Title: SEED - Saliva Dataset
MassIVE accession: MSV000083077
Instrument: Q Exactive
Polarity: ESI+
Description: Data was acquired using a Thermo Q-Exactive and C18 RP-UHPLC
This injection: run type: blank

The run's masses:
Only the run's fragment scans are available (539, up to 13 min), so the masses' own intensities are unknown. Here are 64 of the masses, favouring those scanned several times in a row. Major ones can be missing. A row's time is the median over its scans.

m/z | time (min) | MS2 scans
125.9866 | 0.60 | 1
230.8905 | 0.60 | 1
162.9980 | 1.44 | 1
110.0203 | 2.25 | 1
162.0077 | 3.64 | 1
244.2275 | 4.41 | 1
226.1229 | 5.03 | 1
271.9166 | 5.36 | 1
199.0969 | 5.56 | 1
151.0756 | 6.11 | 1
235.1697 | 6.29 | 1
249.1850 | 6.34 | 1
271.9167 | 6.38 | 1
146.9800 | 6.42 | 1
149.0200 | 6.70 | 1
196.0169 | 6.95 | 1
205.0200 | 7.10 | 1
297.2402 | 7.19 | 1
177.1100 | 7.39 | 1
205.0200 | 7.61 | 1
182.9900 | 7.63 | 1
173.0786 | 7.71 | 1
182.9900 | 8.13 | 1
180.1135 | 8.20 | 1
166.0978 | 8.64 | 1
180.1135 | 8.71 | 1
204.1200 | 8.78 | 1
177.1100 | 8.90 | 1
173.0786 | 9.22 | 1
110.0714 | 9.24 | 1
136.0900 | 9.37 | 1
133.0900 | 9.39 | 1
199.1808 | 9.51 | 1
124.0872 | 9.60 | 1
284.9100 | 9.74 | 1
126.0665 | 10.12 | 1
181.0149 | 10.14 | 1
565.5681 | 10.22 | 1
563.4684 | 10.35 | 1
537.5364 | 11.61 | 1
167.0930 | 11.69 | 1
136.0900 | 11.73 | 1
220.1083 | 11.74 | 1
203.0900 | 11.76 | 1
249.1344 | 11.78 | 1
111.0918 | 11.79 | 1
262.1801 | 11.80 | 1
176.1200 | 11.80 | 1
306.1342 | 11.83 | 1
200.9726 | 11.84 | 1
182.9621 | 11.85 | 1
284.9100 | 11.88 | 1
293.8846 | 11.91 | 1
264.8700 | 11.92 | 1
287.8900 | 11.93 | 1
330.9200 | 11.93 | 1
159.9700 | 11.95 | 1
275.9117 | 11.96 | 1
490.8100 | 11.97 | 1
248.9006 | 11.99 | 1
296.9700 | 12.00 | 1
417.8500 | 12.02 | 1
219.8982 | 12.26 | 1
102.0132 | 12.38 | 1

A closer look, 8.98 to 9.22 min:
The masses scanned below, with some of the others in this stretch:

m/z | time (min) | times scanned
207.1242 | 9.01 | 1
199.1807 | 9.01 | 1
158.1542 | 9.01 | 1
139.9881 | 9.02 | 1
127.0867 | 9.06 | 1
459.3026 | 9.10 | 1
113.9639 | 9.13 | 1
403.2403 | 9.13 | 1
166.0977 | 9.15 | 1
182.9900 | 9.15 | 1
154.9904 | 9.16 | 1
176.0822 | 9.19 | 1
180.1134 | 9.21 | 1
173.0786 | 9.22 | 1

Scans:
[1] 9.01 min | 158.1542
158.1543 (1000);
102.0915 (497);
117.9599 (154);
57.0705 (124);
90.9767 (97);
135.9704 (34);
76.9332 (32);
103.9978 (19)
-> C9H20NO+; most likely C9H19NO as [M+H]+. No structure assigned. This scan alone may not settle the call. Confidence 0.80.
Peaks: 57.0705 = C4H9+ (C5H11NO lost); 102.0915 = C5H12NO+ (C4H8 lost); 158.1543 = C9H20NO+ (precursor)
Chance of each structure for C9H19NO [M+H]+: 0.34 N,N-dibutylformamide, CCCCN(C=O)CCCC; 0.06 N-tert-butyl-2,2-dimethylpropanamide, CC(C)(C)NC(=O)C(C)(C)C; 0.60 other

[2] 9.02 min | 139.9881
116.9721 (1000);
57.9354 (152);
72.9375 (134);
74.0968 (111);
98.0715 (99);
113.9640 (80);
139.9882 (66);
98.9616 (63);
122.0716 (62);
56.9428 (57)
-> Reads as nickel adduct ion (NiC4H6N2+). Confidence 0.60.

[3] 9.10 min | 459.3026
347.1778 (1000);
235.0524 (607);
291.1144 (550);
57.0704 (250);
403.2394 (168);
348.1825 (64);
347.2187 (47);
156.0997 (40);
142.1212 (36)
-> C28H44O3P+; most likely C28H43O3P as [M+H]+. No structure assigned. Confidence 0.89. Likely class: Benzene and substituted derivatives.
Peaks: 57.0704 = C4H9+; 235.0524 = C12H12O3P+; 291.1144 = C16H20O3P+ (C12H24 lost); 347.1778 = C20H28O3P+ (C8H16 lost); 403.2394 = C24H36O3P+ (C4H8 lost)
Chance of each structure for C28H43O3P [M+H]+: 0.49 bis(2,4-ditert-butylphenyl) hydrogen phosphite, CC(C)(C)c1ccc(OP(O)Oc2ccc(C(C)(C)C)cc2C(C)(C)C)c(C(C)(C)C)c1; 0.03 bis(3,5-ditert-butylphenyl) hydrogen phosphite, CC(C)(C)c1cc(OP(O)Oc2cc(C(C)(C)C)cc(C(C)(C)C)c2)cc(C(C)(C)C)c1; 0.03 bis(3,4-ditert-butylphenyl) hydrogen phosphite, CC(C)(C)c1ccc(OP(O)Oc2ccc(C(C)(C)C)c(C(C)(C)C)c2)cc1C(C)(C)C; 0.45 other

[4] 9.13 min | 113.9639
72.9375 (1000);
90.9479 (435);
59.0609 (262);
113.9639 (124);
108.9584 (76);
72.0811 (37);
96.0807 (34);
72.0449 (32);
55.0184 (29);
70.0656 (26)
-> Reads as iron adduct ion (FeC2H4NO+). Confidence 0.97.

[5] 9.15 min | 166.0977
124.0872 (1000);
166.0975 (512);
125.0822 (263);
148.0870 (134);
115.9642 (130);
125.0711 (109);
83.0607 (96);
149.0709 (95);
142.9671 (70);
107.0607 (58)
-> C8H12N3O+; most likely C8H11N3O as [M+H]+. No structure assigned. Confidence 0.87.
Peaks: 83.0607 = C4H7N2+ (C4H5NO lost); 107.0607 = C6H7N2+ (C2H5NO lost); 124.0872 = C6H10N3+ (C2H2O lost); 125.0711 = C6H9N2O+ (C2H3N lost); 148.0870 = C8H10N3+ (H2O lost); 149.0709 = C8H9N2O+ (NH3 lost); 166.0975 = C8H12N3O+ (precursor)
Chance of each structure for C8H11N3O [M+H]+: 0.09 N-(2,5-dimethylpyrimidin-4-yl)acetamide, CC(=O)Nc1nc(C)ncc1C (in silico); 0.04 CC(=O)Nc1cnc(C)nc1C (in silico); 0.04 CC(=O)Nc1nc(C)cnc1C (in silico); 0.83 other

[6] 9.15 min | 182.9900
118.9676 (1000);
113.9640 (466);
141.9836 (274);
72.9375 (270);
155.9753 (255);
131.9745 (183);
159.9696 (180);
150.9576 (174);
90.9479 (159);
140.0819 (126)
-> Likely inorganic or metal-containing ion. Confidence 0.80.

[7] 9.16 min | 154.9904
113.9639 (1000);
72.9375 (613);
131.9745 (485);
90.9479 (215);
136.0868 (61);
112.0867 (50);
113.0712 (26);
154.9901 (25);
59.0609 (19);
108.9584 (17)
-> Likely inorganic or metal-containing ion. Confidence 0.80.

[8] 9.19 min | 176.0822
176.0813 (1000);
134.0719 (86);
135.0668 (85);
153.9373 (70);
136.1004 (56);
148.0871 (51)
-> Best ion formula, uncertain: C9H10N3O+.

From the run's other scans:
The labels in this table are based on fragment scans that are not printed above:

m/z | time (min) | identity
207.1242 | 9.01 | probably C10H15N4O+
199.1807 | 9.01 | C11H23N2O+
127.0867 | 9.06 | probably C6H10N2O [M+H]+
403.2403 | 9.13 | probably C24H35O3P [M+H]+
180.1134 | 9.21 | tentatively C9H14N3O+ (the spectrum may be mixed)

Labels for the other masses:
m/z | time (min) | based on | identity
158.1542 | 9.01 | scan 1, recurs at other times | probably C9H19NO [M+H]+ (perhaps background, or a peak's tail)
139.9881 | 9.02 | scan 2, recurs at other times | probably a nickel adduct ion (perhaps background, or a peak's tail)
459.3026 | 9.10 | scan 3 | probably C28H43O3P [M+H]+
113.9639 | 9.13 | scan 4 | probably an iron adduct ion
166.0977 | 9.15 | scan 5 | probably C8H11N3O [M+H]+
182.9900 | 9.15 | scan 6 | probably an inorganic or metal-containing ion
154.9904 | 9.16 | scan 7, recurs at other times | probably an inorganic or metal-containing ion (perhaps background, or a peak's tail)
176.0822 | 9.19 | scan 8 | tentatively C9H10N3O+
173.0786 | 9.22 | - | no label